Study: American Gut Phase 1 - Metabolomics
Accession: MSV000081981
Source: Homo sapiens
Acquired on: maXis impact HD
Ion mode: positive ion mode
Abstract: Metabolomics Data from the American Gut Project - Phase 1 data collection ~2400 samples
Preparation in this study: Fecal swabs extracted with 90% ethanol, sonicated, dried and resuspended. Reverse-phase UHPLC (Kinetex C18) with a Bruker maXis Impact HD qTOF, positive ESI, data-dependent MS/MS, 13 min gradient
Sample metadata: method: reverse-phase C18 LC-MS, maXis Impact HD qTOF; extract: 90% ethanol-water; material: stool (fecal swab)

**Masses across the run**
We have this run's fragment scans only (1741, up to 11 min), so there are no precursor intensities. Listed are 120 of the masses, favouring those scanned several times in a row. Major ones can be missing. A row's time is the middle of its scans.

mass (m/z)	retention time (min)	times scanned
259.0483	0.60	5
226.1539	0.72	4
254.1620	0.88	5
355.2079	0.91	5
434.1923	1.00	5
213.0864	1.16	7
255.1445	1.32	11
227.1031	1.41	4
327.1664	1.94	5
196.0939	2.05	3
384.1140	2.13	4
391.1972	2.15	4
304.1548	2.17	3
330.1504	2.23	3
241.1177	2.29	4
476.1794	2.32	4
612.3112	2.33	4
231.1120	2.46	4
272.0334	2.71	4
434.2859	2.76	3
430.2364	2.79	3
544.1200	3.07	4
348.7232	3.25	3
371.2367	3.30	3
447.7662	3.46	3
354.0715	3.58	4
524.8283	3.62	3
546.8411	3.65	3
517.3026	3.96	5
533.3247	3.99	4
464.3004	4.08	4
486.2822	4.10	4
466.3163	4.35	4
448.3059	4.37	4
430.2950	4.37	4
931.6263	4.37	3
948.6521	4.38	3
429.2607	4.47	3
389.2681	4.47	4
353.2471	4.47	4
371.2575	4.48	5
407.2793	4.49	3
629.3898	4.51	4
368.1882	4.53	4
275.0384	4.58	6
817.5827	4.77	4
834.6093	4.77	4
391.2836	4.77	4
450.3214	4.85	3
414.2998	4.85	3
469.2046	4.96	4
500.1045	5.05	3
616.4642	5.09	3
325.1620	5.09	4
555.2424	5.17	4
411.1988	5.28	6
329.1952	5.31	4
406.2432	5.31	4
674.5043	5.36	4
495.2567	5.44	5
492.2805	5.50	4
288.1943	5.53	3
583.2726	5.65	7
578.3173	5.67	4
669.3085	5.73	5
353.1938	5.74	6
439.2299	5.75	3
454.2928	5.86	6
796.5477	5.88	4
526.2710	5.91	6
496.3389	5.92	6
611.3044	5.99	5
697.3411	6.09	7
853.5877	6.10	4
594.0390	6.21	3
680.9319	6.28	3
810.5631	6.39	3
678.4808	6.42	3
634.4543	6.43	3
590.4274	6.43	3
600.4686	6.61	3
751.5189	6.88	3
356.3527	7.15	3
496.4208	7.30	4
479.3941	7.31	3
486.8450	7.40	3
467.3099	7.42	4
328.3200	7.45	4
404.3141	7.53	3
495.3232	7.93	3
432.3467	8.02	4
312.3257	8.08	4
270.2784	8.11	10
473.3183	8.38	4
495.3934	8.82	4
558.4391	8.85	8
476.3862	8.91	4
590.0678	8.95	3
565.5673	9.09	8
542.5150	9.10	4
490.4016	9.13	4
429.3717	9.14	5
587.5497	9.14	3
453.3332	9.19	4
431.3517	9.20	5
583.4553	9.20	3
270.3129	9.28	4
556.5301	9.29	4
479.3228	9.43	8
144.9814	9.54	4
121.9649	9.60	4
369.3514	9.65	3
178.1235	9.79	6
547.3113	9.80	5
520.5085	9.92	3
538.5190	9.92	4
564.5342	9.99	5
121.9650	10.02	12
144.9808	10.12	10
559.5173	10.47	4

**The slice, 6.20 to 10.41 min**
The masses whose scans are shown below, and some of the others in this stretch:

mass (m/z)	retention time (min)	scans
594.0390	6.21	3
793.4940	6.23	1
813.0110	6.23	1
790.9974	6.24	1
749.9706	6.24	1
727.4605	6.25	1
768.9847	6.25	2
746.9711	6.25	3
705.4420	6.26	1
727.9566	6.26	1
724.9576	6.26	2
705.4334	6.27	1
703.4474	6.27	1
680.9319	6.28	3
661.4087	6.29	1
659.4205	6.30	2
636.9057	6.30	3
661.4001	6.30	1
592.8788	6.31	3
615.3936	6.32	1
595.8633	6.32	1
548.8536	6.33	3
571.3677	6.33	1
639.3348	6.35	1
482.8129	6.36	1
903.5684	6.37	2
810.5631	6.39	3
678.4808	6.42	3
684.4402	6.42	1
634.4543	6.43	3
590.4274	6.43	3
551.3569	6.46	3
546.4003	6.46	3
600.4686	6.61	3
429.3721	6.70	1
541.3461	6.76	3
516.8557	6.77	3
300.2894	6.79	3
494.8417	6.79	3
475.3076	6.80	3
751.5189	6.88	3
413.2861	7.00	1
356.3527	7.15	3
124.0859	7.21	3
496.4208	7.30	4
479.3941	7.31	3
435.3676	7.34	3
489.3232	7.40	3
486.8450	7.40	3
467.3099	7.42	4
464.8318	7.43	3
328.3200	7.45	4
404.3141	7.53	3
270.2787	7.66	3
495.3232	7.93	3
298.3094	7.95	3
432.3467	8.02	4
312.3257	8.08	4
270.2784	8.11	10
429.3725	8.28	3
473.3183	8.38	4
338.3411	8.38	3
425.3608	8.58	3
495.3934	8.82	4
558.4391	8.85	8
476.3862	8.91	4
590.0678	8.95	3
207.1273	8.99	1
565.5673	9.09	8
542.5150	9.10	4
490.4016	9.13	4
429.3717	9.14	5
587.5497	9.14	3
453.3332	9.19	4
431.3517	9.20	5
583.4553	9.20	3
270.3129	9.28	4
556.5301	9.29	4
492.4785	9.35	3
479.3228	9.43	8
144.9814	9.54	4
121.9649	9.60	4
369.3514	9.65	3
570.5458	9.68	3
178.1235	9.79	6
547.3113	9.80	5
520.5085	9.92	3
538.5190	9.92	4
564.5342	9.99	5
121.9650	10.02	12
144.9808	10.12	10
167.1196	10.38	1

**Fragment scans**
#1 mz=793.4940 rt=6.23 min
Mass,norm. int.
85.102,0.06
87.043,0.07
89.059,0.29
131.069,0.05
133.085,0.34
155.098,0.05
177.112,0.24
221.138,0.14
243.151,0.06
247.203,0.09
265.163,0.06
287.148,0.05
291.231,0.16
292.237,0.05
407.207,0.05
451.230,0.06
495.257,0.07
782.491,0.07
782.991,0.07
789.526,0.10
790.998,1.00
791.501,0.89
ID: Fragments with one fitting formula: 133.085 C6H13O3+, 89.059 C4H9O2+, 87.043 C4H7O2+.

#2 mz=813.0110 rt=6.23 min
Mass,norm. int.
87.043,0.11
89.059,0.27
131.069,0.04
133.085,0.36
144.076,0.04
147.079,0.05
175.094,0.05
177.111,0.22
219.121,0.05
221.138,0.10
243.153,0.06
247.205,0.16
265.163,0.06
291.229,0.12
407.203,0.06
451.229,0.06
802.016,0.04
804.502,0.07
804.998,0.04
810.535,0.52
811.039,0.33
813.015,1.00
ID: Fragments with one fitting formula: 133.085 C6H13O3+, 89.059 C4H9O2+, 87.043 C4H7O2+.

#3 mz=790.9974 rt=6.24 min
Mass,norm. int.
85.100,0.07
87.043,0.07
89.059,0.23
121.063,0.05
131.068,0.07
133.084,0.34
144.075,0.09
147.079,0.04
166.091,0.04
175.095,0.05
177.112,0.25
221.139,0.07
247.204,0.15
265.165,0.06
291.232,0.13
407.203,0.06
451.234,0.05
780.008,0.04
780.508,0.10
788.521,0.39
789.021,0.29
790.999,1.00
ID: Fragments with one fitting formula: 144.075 C5H10N3O2+, 89.059 C4H9O2+, 87.043 C4H7O2+.

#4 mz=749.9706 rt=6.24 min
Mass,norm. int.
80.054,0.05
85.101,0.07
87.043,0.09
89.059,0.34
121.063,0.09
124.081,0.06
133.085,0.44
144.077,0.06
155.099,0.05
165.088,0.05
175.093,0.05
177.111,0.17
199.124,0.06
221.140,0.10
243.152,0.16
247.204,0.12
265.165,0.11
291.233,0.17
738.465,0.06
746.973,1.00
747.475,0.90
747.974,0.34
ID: Fragments with one fitting formula: 89.059 C4H9O2+, 87.043 C4H7O2+, 85.101 C6H13+.

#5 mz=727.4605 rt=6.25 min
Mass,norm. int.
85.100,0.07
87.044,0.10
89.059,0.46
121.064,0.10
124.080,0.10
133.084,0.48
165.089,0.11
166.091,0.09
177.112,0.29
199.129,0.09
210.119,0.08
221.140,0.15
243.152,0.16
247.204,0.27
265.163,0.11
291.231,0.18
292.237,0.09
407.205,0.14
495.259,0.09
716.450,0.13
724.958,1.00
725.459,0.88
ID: Ion formula probably C37H68NaO12+. This ion alone may not settle the call.

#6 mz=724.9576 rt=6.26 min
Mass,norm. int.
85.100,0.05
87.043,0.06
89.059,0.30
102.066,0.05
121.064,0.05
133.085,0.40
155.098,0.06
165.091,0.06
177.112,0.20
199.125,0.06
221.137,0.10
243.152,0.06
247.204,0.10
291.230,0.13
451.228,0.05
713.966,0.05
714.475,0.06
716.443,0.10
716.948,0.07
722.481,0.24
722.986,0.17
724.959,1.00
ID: Fragments with one fitting formula: 121.064 C8H9O+, 89.059 C4H9O2+, 87.043 C4H7O2+, 85.100 C6H13+.

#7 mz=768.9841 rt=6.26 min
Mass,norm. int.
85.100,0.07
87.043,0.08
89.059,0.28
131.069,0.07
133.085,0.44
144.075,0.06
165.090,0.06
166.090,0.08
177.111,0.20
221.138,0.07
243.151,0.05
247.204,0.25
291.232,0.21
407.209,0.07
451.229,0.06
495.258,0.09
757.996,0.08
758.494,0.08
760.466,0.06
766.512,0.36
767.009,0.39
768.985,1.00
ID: Fragments with one fitting formula: 133.085 C6H13O3+, 89.059 C4H9O2+, 87.043 C4H7O2+, 85.100 C6H13+.

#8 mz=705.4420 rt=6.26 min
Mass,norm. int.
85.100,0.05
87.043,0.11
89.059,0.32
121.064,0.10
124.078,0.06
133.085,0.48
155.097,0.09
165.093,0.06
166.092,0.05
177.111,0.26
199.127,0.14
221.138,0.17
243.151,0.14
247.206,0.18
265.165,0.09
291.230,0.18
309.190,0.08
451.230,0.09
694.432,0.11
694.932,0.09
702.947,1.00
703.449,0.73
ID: Fragments with one fitting formula: 89.059 C4H9O2+, 87.043 C4H7O2+.

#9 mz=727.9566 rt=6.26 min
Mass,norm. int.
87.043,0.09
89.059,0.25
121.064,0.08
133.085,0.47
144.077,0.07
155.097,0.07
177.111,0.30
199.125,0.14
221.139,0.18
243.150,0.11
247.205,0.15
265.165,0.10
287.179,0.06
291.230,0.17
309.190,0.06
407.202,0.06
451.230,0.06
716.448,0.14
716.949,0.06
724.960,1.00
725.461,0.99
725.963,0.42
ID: Fragments with one fitting formula: 89.059 C4H9O2+, 87.043 C4H7O2+.

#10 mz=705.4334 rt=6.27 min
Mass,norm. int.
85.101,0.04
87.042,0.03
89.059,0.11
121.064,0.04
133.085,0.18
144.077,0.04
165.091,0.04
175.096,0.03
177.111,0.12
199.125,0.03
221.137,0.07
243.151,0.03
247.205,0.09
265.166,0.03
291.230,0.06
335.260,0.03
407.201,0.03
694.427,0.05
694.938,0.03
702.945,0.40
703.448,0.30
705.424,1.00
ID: Fragments with one fitting formula: 165.091 C10H13O2+, 89.059 C4H9O2+, 85.101 C6H13+.

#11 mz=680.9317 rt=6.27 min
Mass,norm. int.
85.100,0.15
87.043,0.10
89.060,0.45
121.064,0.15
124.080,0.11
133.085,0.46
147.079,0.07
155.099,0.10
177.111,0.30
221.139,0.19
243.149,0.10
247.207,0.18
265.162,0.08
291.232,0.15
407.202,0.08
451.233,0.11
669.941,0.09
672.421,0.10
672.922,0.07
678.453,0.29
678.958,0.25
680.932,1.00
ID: Fragments with one fitting formula: 89.060 C4H9O2+, 87.043 C4H7O2+, 85.100 C6H13+.

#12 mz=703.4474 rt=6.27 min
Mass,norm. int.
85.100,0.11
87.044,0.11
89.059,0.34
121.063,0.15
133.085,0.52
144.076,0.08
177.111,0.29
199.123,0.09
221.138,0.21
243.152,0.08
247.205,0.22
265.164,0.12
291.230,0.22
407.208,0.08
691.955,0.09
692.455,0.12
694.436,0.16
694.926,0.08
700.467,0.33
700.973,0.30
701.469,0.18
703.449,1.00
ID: Fragments with one fitting formula: 89.059 C4H9O2+, 87.044 C4H7O2+, 85.100 C6H13+.

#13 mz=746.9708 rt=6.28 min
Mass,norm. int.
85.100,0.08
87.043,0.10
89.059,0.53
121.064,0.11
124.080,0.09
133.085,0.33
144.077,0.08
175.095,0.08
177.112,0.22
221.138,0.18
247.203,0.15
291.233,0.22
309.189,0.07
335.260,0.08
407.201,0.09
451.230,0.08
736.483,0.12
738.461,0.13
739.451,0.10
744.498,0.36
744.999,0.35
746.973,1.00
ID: Fragments with one fitting formula: 121.064 C8H9O+, 89.059 C4H9O2+, 87.043 C4H7O2+, 85.100 C6H13+.

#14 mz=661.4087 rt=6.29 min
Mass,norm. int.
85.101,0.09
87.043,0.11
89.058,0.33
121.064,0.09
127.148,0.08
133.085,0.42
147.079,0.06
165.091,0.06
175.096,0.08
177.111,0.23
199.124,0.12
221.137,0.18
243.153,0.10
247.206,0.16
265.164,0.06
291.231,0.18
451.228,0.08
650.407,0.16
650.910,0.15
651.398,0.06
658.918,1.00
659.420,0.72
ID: Fragments with one fitting formula: 127.148 C9H19+, 121.064 C8H9O+, 87.043 C4H7O2+, 85.101 C6H13+.

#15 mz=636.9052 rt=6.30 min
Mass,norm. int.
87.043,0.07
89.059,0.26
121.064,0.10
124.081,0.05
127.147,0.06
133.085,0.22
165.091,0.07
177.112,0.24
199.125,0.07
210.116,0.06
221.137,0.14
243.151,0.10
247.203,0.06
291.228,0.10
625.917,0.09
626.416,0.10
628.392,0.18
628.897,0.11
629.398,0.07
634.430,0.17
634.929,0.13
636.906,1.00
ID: Fragments with one fitting formula: 127.147 C9H19+, 89.059 C4H9O2+, 87.043 C4H7O2+.

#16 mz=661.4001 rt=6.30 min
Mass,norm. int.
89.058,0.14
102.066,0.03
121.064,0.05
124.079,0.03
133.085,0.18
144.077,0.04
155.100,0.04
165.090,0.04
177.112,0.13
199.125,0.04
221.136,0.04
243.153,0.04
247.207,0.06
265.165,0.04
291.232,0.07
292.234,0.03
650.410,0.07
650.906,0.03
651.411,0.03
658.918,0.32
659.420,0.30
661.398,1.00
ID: Ion formula probably C30H61O15+.

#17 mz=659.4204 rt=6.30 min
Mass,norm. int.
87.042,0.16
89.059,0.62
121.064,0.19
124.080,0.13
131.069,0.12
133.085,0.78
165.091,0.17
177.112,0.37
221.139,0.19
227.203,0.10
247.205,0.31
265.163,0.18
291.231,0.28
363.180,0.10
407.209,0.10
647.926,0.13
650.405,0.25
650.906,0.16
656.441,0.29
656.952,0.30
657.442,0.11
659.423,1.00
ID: Fragments with one fitting formula: 165.091 C10H13O2+, 89.059 C4H9O2+.

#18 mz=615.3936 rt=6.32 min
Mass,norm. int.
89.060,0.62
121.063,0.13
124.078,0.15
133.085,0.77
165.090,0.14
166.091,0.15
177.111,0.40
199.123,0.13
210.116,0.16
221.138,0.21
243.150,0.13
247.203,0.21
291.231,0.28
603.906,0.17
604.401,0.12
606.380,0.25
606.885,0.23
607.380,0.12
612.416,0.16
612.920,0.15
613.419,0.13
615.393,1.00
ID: Ion formula probably C29H59O13+. This scan alone may not settle the call. Confidence 0.75.
Peak assignments: 615.393: precursor; 291.231: C19H31O2+; 247.203: C17H27O+; 221.138: C10H21O5+; 165.090: C10H13O2+; 133.085: C6H13O3+; 121.063: C8H9O+; 89.060: C4H9O2+

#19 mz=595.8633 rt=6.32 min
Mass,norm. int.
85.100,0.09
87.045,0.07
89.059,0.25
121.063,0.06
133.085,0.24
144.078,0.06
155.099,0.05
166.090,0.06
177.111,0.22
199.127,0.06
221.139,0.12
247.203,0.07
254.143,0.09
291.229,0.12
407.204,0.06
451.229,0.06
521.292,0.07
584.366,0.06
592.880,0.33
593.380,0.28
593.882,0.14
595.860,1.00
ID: Fragments with one fitting formula: 89.059 C4H9O2+, 85.100 C6H13+.

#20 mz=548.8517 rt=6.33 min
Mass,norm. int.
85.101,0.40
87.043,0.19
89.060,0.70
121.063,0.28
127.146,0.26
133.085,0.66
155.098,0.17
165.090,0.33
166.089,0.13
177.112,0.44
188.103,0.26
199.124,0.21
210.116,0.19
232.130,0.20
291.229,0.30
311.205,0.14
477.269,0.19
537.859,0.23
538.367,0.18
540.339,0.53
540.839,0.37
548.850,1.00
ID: Fragments with one fitting formula: 89.060 C4H9O2+, 85.101 C6H13+.

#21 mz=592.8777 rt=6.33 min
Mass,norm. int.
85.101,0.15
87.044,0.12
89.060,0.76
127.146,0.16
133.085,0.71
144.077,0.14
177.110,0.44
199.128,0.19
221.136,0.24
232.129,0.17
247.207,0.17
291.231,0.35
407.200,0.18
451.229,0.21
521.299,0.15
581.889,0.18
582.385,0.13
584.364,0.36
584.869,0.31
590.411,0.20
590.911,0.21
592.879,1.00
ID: Fragments with one fitting formula: 133.085 C6H13O3+, 89.060 C4H9O2+, 87.044 C4H7O2+, 85.101 C6H13+.

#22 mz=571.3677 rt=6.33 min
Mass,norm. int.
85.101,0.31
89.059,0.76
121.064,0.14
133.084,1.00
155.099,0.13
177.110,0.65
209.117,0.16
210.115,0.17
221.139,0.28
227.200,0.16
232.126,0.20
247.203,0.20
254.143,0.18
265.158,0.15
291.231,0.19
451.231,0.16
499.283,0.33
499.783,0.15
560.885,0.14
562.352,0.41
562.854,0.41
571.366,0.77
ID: The ion is C27H55O12+. This scan alone may not settle the call.

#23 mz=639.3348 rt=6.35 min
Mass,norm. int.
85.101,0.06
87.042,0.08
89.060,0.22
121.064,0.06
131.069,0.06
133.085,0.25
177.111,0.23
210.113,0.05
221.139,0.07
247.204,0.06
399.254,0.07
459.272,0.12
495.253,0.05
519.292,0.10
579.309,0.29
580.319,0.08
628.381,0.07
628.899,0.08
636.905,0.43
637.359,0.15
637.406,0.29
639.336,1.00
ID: Ion formula probably C31H52NaO12+. This scan alone may not settle the call. Confidence 0.77.
Peak assignments: 639.336: precursor; 579.309: C29H48NaO10+ (C2H4O2 lost); 495.253: C24H40NaO9+; 459.272: C25H40NaO6+; 247.204: C17H27O+; 133.085: C6H13O3+; 131.069: C6H11O3+; 121.064: C8H9O+; 89.060: C4H9O2+; 85.101: C6H13+

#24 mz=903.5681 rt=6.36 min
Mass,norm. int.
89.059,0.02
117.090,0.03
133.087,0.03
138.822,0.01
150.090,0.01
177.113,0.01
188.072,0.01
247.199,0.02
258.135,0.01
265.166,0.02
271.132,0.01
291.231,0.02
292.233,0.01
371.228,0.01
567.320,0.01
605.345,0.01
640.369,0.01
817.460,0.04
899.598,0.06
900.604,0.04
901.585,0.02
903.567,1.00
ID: Ion formula probably C45H84NaO16+. This ion alone may not settle the call.

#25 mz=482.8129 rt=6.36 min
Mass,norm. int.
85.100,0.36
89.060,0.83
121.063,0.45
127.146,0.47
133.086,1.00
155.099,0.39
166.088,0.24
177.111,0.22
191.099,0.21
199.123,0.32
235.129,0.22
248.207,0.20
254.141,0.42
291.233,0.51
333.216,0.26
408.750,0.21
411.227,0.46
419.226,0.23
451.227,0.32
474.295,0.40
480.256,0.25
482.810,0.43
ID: Fragments with one fitting formula: 89.060 C4H9O2+.

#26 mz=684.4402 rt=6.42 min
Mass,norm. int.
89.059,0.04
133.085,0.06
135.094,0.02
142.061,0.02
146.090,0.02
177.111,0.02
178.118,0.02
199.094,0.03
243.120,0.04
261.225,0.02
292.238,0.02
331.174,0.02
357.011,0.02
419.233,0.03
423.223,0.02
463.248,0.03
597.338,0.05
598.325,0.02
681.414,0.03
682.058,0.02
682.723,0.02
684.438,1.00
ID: Fragments with one fitting formula: 133.085 C6H13O3+, 89.059 C4H9O2+.

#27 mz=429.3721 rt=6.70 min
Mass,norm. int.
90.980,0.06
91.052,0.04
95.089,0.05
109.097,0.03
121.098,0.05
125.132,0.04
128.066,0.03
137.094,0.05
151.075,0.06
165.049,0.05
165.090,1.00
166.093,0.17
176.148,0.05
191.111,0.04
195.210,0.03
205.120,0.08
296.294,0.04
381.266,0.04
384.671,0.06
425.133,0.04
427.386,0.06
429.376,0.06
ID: Ion formula probably C29H49O2+. This ion alone may not settle the call. Confidence 0.80.
Peak assignments: 165.090: C10H13O2+; 151.075: C9H11O2+; 125.132: C9H17+

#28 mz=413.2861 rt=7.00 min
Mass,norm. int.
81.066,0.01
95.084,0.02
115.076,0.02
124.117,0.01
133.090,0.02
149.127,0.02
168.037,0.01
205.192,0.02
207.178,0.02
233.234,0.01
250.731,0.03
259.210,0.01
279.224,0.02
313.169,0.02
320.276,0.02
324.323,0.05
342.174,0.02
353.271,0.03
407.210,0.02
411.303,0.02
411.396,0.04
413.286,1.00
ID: No annotation.

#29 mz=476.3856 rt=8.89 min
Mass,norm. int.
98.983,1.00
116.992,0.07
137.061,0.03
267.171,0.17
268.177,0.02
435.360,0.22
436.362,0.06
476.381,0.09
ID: The ion is C26H55NO4P+. Confidence 0.97.
Peak assignments: 476.381: precursor; 435.360: C24H52O4P+ (C2H3N lost); 267.171: C12H28O4P+; 98.983: H4O4P+

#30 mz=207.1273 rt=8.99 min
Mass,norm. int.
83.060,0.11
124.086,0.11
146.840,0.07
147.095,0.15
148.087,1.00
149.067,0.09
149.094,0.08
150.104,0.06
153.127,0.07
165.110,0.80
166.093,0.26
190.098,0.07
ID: Unassigned.

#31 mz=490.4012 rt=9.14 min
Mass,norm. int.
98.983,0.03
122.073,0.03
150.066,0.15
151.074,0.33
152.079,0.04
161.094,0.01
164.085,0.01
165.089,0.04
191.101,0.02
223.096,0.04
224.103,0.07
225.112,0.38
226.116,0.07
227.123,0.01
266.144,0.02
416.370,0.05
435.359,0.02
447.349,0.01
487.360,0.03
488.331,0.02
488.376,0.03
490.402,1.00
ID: Ranked ion formulas (unconfirmed): C27H57NO4P+ 0.22.

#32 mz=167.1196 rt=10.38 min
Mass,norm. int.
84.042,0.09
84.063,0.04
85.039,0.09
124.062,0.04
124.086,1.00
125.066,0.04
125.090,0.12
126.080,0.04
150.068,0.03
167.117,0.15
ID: Unknown.

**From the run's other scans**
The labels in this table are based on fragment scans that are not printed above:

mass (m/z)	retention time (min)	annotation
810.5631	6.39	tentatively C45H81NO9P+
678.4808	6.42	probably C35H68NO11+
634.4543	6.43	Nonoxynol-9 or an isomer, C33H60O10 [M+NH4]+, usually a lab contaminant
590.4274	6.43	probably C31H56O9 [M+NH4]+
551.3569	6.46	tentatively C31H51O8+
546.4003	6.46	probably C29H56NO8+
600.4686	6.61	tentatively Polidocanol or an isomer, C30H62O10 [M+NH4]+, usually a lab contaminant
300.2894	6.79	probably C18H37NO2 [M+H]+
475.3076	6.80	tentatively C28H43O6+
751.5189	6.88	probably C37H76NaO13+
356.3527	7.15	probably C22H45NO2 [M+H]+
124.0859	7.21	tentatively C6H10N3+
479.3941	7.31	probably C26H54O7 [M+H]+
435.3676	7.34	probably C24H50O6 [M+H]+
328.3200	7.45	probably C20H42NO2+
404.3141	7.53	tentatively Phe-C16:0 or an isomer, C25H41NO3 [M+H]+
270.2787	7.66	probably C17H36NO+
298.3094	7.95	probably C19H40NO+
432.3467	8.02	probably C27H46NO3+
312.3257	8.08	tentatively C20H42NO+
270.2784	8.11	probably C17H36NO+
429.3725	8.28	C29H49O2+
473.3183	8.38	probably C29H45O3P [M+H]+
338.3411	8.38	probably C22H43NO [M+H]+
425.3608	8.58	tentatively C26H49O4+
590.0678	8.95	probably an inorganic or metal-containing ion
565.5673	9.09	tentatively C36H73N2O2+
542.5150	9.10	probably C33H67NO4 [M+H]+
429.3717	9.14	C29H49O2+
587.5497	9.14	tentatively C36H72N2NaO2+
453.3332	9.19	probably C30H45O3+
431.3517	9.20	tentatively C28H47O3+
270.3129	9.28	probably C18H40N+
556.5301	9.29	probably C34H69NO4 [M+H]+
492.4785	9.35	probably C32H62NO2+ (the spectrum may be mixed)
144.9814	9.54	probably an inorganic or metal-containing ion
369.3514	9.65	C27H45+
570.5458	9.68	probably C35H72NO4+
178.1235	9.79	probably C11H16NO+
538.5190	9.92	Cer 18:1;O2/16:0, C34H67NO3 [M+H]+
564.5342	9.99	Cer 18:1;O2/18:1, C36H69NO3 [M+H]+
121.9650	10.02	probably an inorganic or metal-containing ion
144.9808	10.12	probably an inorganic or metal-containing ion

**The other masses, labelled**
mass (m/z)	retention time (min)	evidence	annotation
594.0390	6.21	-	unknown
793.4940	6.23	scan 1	unknown
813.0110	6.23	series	probably a PEG-type polymer or detergent, one of a series 44.026 Da apart in neutral mass
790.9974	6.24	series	probably a PEG-type polymer or detergent, one of a series 44.026 Da apart in neutral mass
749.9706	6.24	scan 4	unknown
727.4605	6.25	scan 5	tentatively C37H68NaO12+
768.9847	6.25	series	probably a PEG-type polymer or detergent, one of a series 44.026 Da apart in neutral mass
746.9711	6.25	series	probably a PEG-type polymer or detergent, one of a series 44.026 Da apart in neutral mass
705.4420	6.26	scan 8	unknown
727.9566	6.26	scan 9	unknown
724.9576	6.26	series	probably a PEG-type polymer or detergent, one of a series 44.026 Da apart in neutral mass
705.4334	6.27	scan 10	unknown
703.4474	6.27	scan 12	unknown
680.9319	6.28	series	probably a PEG-type polymer or detergent, one of a series 44.026 Da apart in neutral mass
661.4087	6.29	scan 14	unknown
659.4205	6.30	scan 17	unknown
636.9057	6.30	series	probably a PEG-type polymer or detergent, one of a series 44.026 Da apart in neutral mass
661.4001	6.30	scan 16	tentatively C30H61O15+
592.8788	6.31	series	probably a PEG-type polymer or detergent, one of a series 44.026 Da apart in neutral mass
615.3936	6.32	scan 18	tentatively C29H59O13+
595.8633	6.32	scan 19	unknown
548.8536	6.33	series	probably a PEG-type polymer or detergent, one of a series 44.026 Da apart in neutral mass
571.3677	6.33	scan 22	probably C27H55O12+
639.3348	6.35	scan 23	tentatively C31H52NaO12+
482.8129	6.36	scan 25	unknown
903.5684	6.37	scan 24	tentatively C45H84NaO16+
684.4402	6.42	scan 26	unknown
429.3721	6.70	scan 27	tentatively C29H49O2+
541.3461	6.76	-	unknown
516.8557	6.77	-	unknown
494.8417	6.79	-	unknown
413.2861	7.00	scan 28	unknown
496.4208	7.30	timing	probably [M+NH4]+ of the molecule that gives 479.3941 (C26H54O7)
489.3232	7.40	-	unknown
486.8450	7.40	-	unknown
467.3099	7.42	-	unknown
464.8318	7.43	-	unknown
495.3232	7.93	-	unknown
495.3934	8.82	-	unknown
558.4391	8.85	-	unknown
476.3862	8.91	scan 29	C26H55NO4P+
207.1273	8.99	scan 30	unknown
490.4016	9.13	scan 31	unknown
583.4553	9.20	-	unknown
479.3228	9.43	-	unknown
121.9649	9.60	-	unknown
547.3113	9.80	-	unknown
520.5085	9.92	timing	probably [M+H-H2O]+ of the molecule that gives 538.5190 (Cer 18:1;O2/16:0)
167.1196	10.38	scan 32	unknown

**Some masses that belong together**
- At 7.31 min, 2 masses probably come from one molecule, C26H54O7: 479.3941 [M+H]+ and 496.4208 [M+NH4]+.
- At 9.92 min, 2 masses probably come from one molecule, Cer 18:1;O2/16:0 (C34H67NO3): 538.5190 [M+H]+ and 520.5085 [M+H-H2O]+.